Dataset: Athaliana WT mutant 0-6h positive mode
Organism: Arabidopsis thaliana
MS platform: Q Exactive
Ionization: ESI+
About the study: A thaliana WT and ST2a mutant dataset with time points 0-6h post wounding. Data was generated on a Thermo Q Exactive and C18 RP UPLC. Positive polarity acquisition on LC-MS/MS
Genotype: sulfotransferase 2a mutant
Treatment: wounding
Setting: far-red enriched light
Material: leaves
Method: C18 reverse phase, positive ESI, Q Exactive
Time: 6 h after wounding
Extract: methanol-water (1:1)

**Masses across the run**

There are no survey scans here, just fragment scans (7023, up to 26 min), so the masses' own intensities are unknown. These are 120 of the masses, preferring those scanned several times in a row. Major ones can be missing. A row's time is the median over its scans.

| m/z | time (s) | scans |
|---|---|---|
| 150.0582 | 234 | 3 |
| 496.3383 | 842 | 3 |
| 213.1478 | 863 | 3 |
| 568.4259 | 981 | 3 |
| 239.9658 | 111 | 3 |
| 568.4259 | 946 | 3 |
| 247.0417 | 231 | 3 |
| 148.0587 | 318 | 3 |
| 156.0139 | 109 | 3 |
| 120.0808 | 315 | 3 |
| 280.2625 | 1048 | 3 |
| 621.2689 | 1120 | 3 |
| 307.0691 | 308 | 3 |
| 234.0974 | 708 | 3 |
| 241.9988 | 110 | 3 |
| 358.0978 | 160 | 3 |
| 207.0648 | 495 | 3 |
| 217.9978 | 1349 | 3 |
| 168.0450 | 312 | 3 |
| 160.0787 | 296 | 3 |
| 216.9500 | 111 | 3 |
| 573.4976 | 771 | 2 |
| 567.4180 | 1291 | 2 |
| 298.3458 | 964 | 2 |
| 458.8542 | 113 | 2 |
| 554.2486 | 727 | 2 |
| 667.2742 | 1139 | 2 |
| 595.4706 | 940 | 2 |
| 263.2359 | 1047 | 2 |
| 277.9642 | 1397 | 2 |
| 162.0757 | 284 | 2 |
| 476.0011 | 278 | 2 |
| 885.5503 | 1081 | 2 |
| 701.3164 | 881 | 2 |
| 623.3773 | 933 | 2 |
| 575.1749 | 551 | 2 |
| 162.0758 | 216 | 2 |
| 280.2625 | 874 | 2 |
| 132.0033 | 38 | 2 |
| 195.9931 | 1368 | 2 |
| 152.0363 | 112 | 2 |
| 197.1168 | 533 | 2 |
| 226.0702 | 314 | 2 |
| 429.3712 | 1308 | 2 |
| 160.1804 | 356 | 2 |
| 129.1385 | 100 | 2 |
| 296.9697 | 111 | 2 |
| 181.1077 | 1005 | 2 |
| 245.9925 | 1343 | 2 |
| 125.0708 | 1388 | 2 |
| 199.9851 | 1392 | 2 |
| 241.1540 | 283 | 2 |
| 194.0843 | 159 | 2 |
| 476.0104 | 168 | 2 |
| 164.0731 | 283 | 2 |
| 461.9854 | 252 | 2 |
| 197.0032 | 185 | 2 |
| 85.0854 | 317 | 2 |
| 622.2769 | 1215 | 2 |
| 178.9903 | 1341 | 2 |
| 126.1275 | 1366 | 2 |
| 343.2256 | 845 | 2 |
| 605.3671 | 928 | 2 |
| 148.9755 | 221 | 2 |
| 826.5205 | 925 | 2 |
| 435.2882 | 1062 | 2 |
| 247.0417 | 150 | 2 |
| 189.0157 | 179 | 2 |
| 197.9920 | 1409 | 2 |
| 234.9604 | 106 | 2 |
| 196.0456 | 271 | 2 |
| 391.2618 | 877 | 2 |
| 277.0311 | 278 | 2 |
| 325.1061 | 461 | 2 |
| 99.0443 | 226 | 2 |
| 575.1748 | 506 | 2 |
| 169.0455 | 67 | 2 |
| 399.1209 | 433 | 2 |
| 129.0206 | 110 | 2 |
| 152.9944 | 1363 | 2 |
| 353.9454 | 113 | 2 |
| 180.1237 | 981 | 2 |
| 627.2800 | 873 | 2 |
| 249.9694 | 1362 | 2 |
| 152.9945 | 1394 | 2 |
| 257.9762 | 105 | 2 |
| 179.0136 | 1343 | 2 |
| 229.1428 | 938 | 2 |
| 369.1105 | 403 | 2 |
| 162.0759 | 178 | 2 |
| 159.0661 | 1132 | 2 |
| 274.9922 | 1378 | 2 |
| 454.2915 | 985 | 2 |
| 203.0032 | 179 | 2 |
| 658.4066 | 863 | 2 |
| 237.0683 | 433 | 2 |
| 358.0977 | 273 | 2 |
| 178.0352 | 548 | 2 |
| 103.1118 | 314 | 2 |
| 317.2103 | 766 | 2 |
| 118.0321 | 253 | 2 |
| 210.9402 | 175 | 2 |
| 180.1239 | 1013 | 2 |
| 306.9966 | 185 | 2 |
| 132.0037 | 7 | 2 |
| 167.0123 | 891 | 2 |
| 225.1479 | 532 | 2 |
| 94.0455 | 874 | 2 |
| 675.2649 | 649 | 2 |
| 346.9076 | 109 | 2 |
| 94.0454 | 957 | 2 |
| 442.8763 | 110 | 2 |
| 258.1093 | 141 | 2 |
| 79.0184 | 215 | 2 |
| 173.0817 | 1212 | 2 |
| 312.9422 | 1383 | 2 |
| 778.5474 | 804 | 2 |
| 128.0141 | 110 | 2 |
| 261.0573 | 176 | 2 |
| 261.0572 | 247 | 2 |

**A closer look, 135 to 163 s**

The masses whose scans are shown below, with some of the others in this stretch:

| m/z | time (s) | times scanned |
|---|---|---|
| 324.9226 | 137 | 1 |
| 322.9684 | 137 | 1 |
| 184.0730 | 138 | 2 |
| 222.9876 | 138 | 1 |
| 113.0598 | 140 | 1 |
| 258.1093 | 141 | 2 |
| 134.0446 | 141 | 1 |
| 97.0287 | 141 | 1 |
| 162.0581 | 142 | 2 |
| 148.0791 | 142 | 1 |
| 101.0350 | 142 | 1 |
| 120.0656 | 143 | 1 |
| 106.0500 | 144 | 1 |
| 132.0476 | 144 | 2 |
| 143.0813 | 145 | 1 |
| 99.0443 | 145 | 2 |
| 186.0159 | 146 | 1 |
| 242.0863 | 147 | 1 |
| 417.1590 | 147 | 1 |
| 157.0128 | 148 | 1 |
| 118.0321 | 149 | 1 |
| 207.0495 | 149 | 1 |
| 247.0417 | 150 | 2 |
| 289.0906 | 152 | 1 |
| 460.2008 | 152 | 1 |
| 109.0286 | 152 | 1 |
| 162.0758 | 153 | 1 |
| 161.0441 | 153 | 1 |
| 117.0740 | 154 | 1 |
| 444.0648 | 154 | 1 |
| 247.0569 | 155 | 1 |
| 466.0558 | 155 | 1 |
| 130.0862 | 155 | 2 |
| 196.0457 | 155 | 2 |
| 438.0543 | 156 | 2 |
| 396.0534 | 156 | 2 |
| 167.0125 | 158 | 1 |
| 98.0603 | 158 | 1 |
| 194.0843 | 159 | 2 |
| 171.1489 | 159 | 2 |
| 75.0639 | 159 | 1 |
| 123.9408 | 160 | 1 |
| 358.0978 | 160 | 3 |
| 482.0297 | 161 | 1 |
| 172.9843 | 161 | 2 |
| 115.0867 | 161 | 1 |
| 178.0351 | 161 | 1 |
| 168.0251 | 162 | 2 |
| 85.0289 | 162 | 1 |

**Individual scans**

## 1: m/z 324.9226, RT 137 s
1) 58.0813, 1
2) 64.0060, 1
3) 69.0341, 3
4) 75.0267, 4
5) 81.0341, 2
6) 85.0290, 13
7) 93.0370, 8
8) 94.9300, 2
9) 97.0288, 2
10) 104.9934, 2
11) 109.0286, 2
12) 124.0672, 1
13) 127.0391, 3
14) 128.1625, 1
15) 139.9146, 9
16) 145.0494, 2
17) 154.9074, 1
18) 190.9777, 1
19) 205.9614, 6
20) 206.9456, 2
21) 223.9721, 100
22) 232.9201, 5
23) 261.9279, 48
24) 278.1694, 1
Likely inorganic or metal-containing ion. Confidence 0.80.

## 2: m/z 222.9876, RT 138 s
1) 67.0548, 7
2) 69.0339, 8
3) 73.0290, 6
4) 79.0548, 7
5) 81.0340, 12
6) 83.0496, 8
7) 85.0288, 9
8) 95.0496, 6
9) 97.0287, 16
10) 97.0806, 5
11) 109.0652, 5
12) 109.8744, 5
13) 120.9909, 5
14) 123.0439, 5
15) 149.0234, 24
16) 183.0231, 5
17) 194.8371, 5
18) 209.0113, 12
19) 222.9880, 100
Unknown.

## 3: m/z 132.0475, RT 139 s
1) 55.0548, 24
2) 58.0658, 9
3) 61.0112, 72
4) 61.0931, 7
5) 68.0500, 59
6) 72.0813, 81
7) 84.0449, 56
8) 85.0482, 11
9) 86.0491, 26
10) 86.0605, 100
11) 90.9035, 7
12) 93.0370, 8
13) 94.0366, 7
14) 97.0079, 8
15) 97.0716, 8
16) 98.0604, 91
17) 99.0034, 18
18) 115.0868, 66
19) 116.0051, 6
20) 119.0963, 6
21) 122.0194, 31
The ion is C5H10NOS+. Confidence 0.99.
Peak assignments: m/z 55.0548 C4H7+ (CH3NOS lost) | m/z 58.0658 C3H8N+ (C2H2OS lost) | m/z 61.0112 C2H5S+ (C3H5NO lost) | m/z 68.0500 C4H6N+ (CH4OS lost) | m/z 72.0813 C4H10N+ (COS lost) | m/z 84.0449 C4H6NO+ (CH4S lost) | m/z 86.0605 C4H8NO+ (CH2S lost) | m/z 93.0370 C3H9OS+ (C2HN lost) | m/z 98.0604 C5H8NO+ (H2S lost)

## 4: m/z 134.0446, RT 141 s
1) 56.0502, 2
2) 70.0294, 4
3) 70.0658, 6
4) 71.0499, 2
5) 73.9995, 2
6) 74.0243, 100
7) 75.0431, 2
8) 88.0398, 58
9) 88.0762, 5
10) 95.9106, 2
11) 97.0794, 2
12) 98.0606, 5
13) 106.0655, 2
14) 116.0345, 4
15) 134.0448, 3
Level 2: Aspartic acid | C4H7NO4 | [M+H]+ | NC(CC(=O)O)C(=O)O Isomers are not excluded. Compound class: Organic acids and derivatives / Carboxylic acids and derivatives.
Peak assignments: m/z 70.0294 C3H4NO+ (CH2O2 + H2O lost) | m/z 74.0243 C2H4NO2+ (C2H4O2 lost) | m/z 88.0398 C3H6NO2+ (CH2O2 lost) | m/z 116.0345 C4H6NO3+ (H2O lost) | m/z 134.0448 C4H8NO4+ (precursor)

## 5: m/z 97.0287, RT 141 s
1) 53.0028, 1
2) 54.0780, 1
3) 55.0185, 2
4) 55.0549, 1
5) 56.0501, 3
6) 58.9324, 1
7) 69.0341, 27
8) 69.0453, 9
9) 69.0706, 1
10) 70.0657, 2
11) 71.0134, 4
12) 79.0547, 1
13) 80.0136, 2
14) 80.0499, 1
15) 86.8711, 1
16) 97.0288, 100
C5H5O2+; most likely C5H4O2 as [M+H]+. No structure assigned. Confidence 0.83.
Peak assignments: m/z 55.0185 C3H3O+ (C2H2O lost) | m/z 69.0341 C4H5O+ (CO lost) | m/z 71.0134 C3H3O2+ (C2H2 lost) | m/z 97.0288 C5H5O2+ (precursor)
Structure candidates for C5H4O2 [M+H]+, most likely first: 4-Pyrone, O=c1ccocc1, p=0.10 | 4-Cyclopentene-1,3-dione, O=C1C=CC(=O)C1, p=0.04 | 2-Pyrone, O=c1cccco1, p=0.04 | C#CC(=O)C=CO (in silico), p=0.03 | none of these, p=0.79

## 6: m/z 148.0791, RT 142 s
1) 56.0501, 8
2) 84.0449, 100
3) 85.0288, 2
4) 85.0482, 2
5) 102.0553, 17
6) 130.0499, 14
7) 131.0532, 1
By mass alone: 56.0501 C3H6N+. Tentative formulas, best first: C6H14NOS+ 0.37.

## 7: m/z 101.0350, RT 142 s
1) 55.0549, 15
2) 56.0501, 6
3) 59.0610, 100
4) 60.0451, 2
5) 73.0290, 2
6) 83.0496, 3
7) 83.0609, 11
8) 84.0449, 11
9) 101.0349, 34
Not annotated.

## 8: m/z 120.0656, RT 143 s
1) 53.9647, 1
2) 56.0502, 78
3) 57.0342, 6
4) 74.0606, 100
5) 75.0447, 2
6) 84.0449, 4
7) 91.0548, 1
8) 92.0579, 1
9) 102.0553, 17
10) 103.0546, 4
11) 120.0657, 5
C4H10NO3+; most likely C4H9NO3 as [M+H]+. No structure assigned. Confidence 1.00. Likely class: Carboxylic acids and derivatives.
Peak assignments: m/z 56.0502 C3H6N+ (CH2O2 + H2O lost) | m/z 57.0342 C3H5O+ (CH5NO2 lost) | m/z 74.0606 C3H8NO+ (CH2O2 lost) | m/z 84.0449 C4H6NO+ (2 H2O lost) | m/z 102.0553 C4H8NO2+ (H2O lost) | m/z 120.0657 C4H10NO3+ (precursor)
Structure candidates for C4H9NO3 [M+H]+, most likely first: threonine, CC(O)C(N)C(=O)O, p=0.11 | none of these, p=0.89

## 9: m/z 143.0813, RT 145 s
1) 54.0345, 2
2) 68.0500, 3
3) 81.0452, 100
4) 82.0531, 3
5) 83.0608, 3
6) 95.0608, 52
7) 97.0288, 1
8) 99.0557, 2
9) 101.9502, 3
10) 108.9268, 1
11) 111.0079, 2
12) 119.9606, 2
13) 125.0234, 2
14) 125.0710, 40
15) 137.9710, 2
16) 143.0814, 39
C6H11N2O2+; most likely C6H10N2O2 as [M+H]+. No structure assigned. Confidence 0.98.
Peak assignments: m/z 81.0452 C4H5N2+ (C2H6O2 lost) | m/z 95.0608 C5H7N2+ (CH4O2 lost) | m/z 125.0710 C6H9N2O+ (H2O lost) | m/z 143.0814 C6H11N2O2+ (precursor)

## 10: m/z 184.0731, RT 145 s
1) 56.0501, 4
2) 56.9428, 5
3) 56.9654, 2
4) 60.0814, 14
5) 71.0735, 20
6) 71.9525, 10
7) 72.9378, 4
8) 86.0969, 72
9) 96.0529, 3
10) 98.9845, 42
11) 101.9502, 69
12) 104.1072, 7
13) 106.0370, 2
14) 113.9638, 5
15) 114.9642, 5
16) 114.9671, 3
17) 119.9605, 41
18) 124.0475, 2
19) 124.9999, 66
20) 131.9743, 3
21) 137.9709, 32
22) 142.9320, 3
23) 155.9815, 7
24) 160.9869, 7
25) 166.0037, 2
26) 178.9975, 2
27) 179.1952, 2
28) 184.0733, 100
Likely Phosphocholine, C[N+](C)(C)CCOP(=O)([O-])O (C5H15NO4P, [M]+). Confidence 0.83.
Peak assignments: m/z 56.0501 C3H6N+ | m/z 60.0814 C3H10N+ protonated trimethylamine | m/z 86.0969 C5H12N+ (H3PO4 lost) | m/z 98.9845 H4O4P+ (C5H11N lost) | m/z 104.1072 C5H14NO+ choline | m/z 124.9999 C2H6O4P+ (C3H9N lost) | m/z 184.0733 C5H15NO4P+ (precursor)
Structure candidates for C5H14NO4P [M]+, most likely first: Phosphocholine, C[N+](C)(C)CCOP(=O)([O-])O, p=0.83 | none of these, p=0.17

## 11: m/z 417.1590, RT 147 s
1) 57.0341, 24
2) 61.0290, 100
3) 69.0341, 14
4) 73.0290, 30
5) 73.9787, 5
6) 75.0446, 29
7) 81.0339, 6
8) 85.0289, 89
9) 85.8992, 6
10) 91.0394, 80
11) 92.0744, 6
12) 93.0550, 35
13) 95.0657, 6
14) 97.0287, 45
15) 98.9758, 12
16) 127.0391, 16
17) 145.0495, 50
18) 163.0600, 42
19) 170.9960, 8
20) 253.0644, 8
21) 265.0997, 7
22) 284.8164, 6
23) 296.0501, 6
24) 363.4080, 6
C15H29O13+; most likely C15H28O13 as [M+H]+. No structure assigned. Confidence 0.94. Likely class: Glycerolipids.
Peak assignments: m/z 57.0341 C3H5O+ | m/z 61.0290 C2H5O2+ | m/z 69.0341 C4H5O+ | m/z 73.0290 C3H5O2+ | m/z 75.0446 C3H7O2+ | m/z 81.0339 C5H5O+ | m/z 85.0289 C4H5O2+ | m/z 91.0394 C3H7O3+ | m/z 93.0550 C3H9O3+ | m/z 97.0287 C5H5O2+ | m/z 127.0391 C6H7O3+ | m/z 145.0495 C6H9O4+ | m/z 163.0600 C6H11O5+

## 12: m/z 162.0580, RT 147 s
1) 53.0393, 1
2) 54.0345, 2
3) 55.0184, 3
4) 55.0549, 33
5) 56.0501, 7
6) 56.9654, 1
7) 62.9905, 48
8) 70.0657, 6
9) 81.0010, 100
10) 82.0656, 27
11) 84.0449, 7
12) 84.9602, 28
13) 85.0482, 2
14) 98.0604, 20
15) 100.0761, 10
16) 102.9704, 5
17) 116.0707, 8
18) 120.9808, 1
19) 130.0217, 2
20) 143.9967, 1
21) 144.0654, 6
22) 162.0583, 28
The ion is C6H12NO2S+. Confidence 1.00. Likely class: Sulfonyls.
Peak assignments: m/z 55.0549 C4H7+ (C2H5NO2S lost) | m/z 56.0501 C3H6N+ (C3H6O2S lost) | m/z 62.9905 CH3OS+ (C5H9NO lost) | m/z 70.0657 C4H8N+ (C2H4O2S lost) | m/z 81.0010 CH5O2S+ (C5H7N lost) | m/z 82.0656 C5H8N+ (CH4O2S lost) | m/z 84.0449 C4H6NO+ (C2H6OS lost) | m/z 98.0604 C5H8NO+ (CH4OS lost) | m/z 100.0761 C5H10NO+ (CH2OS lost) | m/z 116.0707 C5H10NO2+ (CH2S lost) | m/z 162.0583 C6H12NO2S+ (precursor)

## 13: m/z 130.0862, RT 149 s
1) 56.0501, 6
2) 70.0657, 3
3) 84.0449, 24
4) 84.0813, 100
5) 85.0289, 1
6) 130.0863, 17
C6H12NO2+; most likely C6H11NO2 as [M+H]+. No structure assigned. Confidence 0.99. Likely class: Carboxylic acids and derivatives.
Peak assignments: m/z 56.0501 C3H6N+ (C3H6O2 lost) | m/z 84.0449 C4H6NO+ (C2H6O lost) | m/z 84.0813 C5H10N+ (CH2O2 lost) | m/z 130.0863 C6H12NO2+ (precursor)
Structure candidates for C6H11NO2 [M+H]+, most likely first: Pipecolic acid, O=C(O)C1CCCCN1, p=0.23 | none of these, p=0.77

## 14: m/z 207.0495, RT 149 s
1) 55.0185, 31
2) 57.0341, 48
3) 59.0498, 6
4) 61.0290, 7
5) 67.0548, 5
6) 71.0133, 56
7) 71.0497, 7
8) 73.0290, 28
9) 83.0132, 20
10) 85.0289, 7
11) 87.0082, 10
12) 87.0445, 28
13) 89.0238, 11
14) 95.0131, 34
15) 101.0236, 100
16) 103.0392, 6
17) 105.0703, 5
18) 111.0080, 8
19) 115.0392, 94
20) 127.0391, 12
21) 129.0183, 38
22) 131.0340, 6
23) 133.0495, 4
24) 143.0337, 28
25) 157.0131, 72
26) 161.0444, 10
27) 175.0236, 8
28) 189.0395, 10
C7H11O7+; most likely C7H10O7 as [M+H]+. No structure assigned. Confidence 0.79.
Peak assignments: m/z 55.0185 C3H3O+ (C4H8O6 lost) | m/z 57.0341 C3H5O+ (C4H6O6 lost) | m/z 59.0498 C3H7O+ (C4H4O6 lost) | m/z 61.0290 C2H5O2+ (C5H6O5 lost) | m/z 67.0548 C5H7+ (C2H4O7 lost) | m/z 71.0133 C3H3O2+ (C4H8O5 lost) | m/z 71.0497 C4H7O+ (C3H4O6 lost) | m/z 73.0290 C3H5O2+ (C4H6O5 lost) | m/z 83.0132 C4H3O2+ (C3H8O5 lost) | m/z 85.0289 C4H5O2+ (C3H6O5 lost) | m/z 87.0082 C3H3O3+ (C4H8O4 lost) | m/z 87.0445 C4H7O2+ (C3H4O5 lost) | m/z 89.0238 C3H5O3+ (C4H6O4 lost) | m/z 95.0131 C5H3O2+ | m/z 101.0236 C4H5O3+ (C3H6O4 lost) | m/z 103.0392 C4H7O3+ (C3H4O4 lost) | m/z 111.0080 C5H3O3+ | m/z 115.0392 C5H7O3+ (C2H4O4 lost) | m/z 127.0391 C6H7O3+ (CH4O4 lost) | m/z 129.0183 C5H5O4+ (C2H6O3 lost) | m/z 131.0340 C5H7O4+ (C2H4O3 lost) | m/z 133.0495 C5H9O4+ (C2H2O3 lost) | m/z 143.0337 C6H7O4+ (CH2O2 + H2O lost) | m/z 157.0131 C6H5O5+ | m/z 161.0444 C6H9O5+ (CH2O2 lost) | m/z 175.0236 C6H7O6+ (CH4O lost) | m/z 189.0395 C7H9O6+ (H2O lost)

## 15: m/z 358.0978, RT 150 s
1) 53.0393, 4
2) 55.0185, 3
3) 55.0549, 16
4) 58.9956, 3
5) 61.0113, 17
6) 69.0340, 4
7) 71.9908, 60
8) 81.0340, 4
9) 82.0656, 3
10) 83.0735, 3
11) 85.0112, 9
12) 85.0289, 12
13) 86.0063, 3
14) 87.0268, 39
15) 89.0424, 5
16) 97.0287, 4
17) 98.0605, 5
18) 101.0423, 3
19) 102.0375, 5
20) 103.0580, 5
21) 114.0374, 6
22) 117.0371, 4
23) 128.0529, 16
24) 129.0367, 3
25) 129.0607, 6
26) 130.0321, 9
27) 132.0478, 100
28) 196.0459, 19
C12H23NO7S2, [M+H]+: CS(=O)CCCCC(=NO)SC1OC(CO)C(O)C(O)C1O or an isomer (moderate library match).
Peak assignments: m/z 61.0113 C2H5S+ | m/z 81.0340 C5H5O+ | m/z 85.0112 C4H5S+ | m/z 87.0268 C4H7S+ | m/z 97.0287 C5H5O2+ | m/z 98.0605 C5H8NO+ | m/z 101.0423 C5H9S+ | m/z 102.0375 C4H8NS+ | m/z 103.0580 C5H11S+ | m/z 128.0529 C6H10NS+ | m/z 130.0321 C5H8NOS+ | m/z 132.0478 C5H10NOS+

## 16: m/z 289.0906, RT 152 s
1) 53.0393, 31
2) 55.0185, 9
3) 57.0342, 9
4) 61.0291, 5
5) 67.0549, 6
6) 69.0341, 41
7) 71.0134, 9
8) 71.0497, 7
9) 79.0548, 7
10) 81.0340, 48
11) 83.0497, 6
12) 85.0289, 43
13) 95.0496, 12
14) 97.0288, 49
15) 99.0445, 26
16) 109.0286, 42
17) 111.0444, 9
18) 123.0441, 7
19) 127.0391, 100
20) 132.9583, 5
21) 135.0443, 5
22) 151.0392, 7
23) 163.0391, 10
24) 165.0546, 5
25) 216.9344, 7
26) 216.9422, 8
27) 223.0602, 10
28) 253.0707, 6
The ion is C12H17O8+. Confidence 1.00.
Peak assignments: m/z 53.0393 C4H5+ | m/z 55.0185 C3H3O+ | m/z 57.0342 C3H5O+ | m/z 61.0291 C2H5O2+ | m/z 67.0549 C5H7+ | m/z 69.0341 C4H5O+ | m/z 71.0134 C3H3O2+ | m/z 71.0497 C4H7O+ | m/z 79.0548 C6H7+ | m/z 81.0340 C5H5O+ | m/z 83.0497 C5H7O+ | m/z 85.0289 C4H5O2+ | m/z 95.0496 C6H7O+ (C6H10O7 lost) | m/z 97.0288 C5H5O2+ (C7H12O6 lost) | m/z 99.0445 C5H7O2+ (C7H10O6 lost) | m/z 109.0286 C6H5O2+ (C6H12O6 lost) | m/z 111.0444 C6H7O2+ (C6H10O6 lost) | m/z 123.0441 C7H7O2+ (C5H10O6 lost) | m/z 127.0391 C6H7O3+ (C6H10O5 lost) | m/z 135.0443 C8H7O2+ (C4H10O6 lost) | m/z 151.0392 C8H7O3+ (C4H10O5 lost) | m/z 163.0391 C9H7O3+ | m/z 165.0546 C9H9O3+ (C3H8O5 lost) | m/z 223.0602 C11H11O5+ | m/z 253.0707 C12H13O6+ (2 H2O lost)

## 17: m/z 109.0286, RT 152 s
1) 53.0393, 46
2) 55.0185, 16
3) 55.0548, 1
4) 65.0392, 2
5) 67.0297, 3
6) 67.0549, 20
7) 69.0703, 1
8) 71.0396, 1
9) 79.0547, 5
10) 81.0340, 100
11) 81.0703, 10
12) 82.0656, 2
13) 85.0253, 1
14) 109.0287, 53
The ion is C6H5O2+. Confidence 1.00.
Peak assignments: m/z 53.0393 C4H5+ (C2O2 lost) | m/z 55.0185 C3H3O+ (C3H2O lost) | m/z 81.0340 C5H5O+ (CO lost) | m/z 109.0287 C6H5O2+ (precursor)
Structure candidates, most likely first: 1,4-benzoquinone, O=C1C=CC(=O)C=C1 as [M+H]+, p=0.27 | 5-Hydroxymethyl-2-furancarboxaldehyde, O=Cc1ccc(CO)o1 as [M+H-H2O]+, p=0.10 | 1,2-Benzoquinone, O=C1C=CC=CC1=O as [M+H]+, p=0.06 | none of these, p=0.57

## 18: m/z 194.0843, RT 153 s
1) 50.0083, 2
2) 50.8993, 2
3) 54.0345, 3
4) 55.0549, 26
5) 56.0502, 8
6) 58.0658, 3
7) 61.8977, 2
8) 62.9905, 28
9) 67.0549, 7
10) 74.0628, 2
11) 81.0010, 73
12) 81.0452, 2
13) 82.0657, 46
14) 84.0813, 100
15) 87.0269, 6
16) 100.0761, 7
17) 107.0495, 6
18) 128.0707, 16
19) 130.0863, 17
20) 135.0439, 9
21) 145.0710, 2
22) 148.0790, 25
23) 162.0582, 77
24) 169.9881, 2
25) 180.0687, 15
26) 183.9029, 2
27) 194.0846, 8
C7H16NO3S+; most likely C7H15NO3S as [M+H]+. No structure assigned. Confidence 0.93. Likely class: Carboxylic acids and derivatives.
Peak assignments: m/z 55.0549 C4H7+ (C3H9NO3S lost) | m/z 56.0502 C3H6N+ (C4H10O3S lost) | m/z 62.9905 CH3OS+ (C6H13NO2 lost) | m/z 67.0549 C5H7+ | m/z 81.0010 CH5O2S+ (C6H11NO lost) | m/z 82.0657 C5H8N+ | m/z 84.0813 C5H10N+ (C2H6O3S lost) | m/z 87.0269 C4H7S+ (C3H9NO3 lost) | m/z 100.0761 C5H10NO+ (C2H6O2S lost) | m/z 107.0495 C7H7O+ | m/z 128.0707 C6H10NO2+ | m/z 130.0863 C6H12NO2+ (CH4OS lost) | m/z 148.0790 C6H14NOS+ (CH2O2 lost) | m/z 162.0582 C6H12NO2S+ (CH4O lost) | m/z 180.0687 C6H14NO3S+ (CH2 lost) | m/z 194.0846 C7H16NO3S+ (precursor)

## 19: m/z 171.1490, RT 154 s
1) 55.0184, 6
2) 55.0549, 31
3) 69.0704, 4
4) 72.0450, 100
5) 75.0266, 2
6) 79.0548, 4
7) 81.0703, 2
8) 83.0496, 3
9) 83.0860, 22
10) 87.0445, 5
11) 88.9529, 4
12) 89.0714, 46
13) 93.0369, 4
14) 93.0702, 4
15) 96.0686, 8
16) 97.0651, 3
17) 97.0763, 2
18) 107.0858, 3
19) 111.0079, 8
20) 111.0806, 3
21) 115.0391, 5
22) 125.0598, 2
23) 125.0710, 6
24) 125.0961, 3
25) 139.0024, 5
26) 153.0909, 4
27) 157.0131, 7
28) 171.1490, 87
C9H19N2O+; most likely C9H18N2O as [M+H]+. No structure assigned. Confidence 0.93.
Peak assignments: m/z 55.0184 C3H3O+ (C6H16N2 lost) | m/z 55.0549 C4H7+ (C5H12N2O lost) | m/z 72.0450 C3H6NO+ (C6H13N lost) | m/z 83.0860 C6H11+ (C3H8N2O lost) | m/z 89.0714 C3H9N2O+ (C6H10 lost) | m/z 171.1490 C9H19N2O+ (precursor)
Structure candidates for C9H18N2O [M+H]+, most likely first: 3-Cyclohexyl-1,1-dimethylurea, CN(C)C(=O)NC1CCCCC1, p=0.25 | none of these, p=0.75

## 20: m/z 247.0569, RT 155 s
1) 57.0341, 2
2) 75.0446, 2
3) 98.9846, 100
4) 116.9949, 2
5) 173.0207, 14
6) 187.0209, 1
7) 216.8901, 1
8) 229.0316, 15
C6H16O8P+; most likely C6H15O8P as [M+H]+. No structure assigned. Confidence 0.98.
Peak assignments: m/z 98.9846 H4O4P+ (C6H12O4 lost) | m/z 173.0207 C3H10O6P+ (C3H6O2 lost)
Structure candidates for C6H15O8P [M+H]+, most likely first: glycero-3-phospho-(1'-glycerol), O=P(O)(OCC(O)CO)OCC(O)CO, p=0.60 | O=P(O)(OCC(O)CO)OC(CO)CO, p=0.04 | none of these, p=0.36

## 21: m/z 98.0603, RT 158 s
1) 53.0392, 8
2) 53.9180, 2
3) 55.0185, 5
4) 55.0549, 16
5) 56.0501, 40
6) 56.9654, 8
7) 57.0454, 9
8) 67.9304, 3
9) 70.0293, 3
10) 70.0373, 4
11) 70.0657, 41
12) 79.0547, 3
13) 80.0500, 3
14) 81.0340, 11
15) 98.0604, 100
Tentative composition C5H8NO+. Possibly formed in the source. Confidence 0.90.
Peak assignments: m/z 53.0392 C4H5+ (CH3NO lost) | m/z 55.0185 C3H3O+ (C2H5N lost) | m/z 55.0549 C4H7+ (HNCO lost) | m/z 56.0501 C3H6N+ (C2H2O lost) | m/z 70.0293 C3H4NO+ (C2H4 lost) | m/z 70.0657 C4H8N+ (CO lost) | m/z 80.0500 C5H6N+ (H2O lost) | m/z 81.0340 C5H5O+ (NH3 lost) | m/z 98.0604 C5H8NO+ (precursor)

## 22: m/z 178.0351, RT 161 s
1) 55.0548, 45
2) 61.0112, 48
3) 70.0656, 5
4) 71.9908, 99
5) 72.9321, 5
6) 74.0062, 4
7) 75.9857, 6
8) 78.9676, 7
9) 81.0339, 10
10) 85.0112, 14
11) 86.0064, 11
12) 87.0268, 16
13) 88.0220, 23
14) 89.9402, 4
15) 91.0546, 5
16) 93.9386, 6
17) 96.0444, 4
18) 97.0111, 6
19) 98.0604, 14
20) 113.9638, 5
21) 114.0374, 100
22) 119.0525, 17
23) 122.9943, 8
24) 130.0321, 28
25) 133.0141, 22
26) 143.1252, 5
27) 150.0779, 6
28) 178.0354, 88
The ion is C6H12NOS2+. Confidence 1.00.
Peak assignments: m/z 55.0548 C4H7+ (C2H5NOS2 lost) | m/z 61.0112 C2H5S+ (C4H7NOS lost) | m/z 70.0656 C4H8N+ (C2H4OS2 lost) | m/z 71.9908 C2H2NS+ (C4H10OS lost) | m/z 74.0062 C2H4NS+ (C4H8OS lost) | m/z 75.9857 CH2NOS+ (C5H10S lost) | m/z 78.9676 CH3S2+ (C5H9NO lost) | m/z 81.0339 C5H5O+ | m/z 85.0112 C4H5S+ (C2H7NOS lost) | m/z 86.0064 C3H4NS+ (C3H8OS lost) | m/z 87.0268 C4H7S+ (C2H5NOS lost) | m/z 88.0220 C3H6NS+ (C3H6OS lost) | m/z 96.0444 C5H6NO+ | m/z 97.0111 C5H5S+ | m/z 98.0604 C5H8NO+ (CH4S2 lost) | m/z 114.0374 C5H8NS+ (CH4OS lost) | m/z 119.0525 C5H11OS+ (CHNS lost) | m/z 122.9943 C3H7OS2+ (C3H5N lost) | m/z 130.0321 C5H8NOS+ (CH4S lost) | m/z 133.0141 C5H9S2+ (CH3NO lost) | m/z 178.0354 C6H12NOS2+ (precursor)

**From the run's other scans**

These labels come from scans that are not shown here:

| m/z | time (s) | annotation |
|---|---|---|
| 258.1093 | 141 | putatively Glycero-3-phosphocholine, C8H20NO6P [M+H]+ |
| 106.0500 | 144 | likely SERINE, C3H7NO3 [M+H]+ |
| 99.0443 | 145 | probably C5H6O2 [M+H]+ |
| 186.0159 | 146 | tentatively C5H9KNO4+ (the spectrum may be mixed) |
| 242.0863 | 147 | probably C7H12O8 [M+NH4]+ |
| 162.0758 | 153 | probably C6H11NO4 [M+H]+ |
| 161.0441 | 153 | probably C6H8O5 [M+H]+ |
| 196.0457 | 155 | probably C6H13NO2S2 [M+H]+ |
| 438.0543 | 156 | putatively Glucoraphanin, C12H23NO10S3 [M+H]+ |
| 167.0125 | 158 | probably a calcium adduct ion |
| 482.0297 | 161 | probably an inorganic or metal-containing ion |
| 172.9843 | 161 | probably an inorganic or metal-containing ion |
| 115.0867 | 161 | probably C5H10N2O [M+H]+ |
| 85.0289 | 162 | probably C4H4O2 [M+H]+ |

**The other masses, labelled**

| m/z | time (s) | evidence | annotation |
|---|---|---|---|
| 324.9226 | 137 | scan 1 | probably an inorganic or metal-containing ion |
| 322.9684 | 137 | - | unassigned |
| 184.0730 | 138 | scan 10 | likely Phosphocholine, C5H15NO4P [M]+ |
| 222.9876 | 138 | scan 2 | unassigned |
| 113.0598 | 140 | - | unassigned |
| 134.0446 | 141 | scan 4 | putatively Aspartic acid, C4H7NO4 [M+H]+ |
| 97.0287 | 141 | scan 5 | probably C5H4O2 [M+H]+ |
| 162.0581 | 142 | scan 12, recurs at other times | C6H12NO2S+ (perhaps background, or a peak's tail) |
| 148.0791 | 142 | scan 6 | unassigned |
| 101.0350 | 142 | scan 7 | unassigned |
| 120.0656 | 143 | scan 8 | probably C4H9NO3 [M+H]+ |
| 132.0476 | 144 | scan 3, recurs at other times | C5H10NOS+ (perhaps background, or a peak's tail) |
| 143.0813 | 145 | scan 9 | probably C6H10N2O2 [M+H]+ |
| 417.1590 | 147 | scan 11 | probably C15H28O13 [M+H]+ |
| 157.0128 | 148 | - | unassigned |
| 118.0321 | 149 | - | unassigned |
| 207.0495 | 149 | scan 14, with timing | probably [M+H-H2O]+ of the molecule that gives 242.0863 (C7H12O8) |
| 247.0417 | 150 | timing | probably [M+Na]+ of the molecule that gives 242.0863 (C7H12O8) |
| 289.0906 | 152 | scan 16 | C12H17O8+ |
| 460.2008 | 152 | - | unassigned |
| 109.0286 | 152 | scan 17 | C6H5O2+ |
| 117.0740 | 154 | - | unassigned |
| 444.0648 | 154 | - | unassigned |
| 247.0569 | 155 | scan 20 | probably C6H15O8P [M+H]+ |
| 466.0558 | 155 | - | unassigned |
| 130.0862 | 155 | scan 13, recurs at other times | probably C6H11NO2 [M+H]+ (perhaps background, or a peak's tail) |
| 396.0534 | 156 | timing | probably [M+K]+ of the molecule that gives 358.0978 (tentatively CS(=O)CCCCC(=NO)SC1OC(CO)C(O)C(O)C1O or an isomer) |
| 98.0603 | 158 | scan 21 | tentatively C5H8NO+ |
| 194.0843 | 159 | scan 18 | probably C7H15NO3S [M+H]+ |
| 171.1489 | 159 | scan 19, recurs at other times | probably C9H18N2O [M+H]+ (perhaps background, or a peak's tail) |
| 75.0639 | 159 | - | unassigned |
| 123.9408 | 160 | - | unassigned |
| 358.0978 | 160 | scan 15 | tentatively CS(=O)CCCCC(=NO)SC1OC(CO)C(O)C(O)C1O or an isomer, C12H23NO7S2 [M+H]+ |
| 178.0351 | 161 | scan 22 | C6H12NOS2+ |
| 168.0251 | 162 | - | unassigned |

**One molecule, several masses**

- At 147 s, 3 masses probably come from one molecule, C7H12O8: 242.0863 [M+NH4]+, 247.0417 [M+Na]+ and 207.0495 [M+H-H2O]+.
- At 160 s, 2 masses probably come from one molecule, tentatively CS(=O)CCCCC(=NO)SC1OC(CO)C(O)C(O)C1O or an isomer (C12H23NO7S2): 358.0978 [M+H]+ and 396.0534 [M+K]+.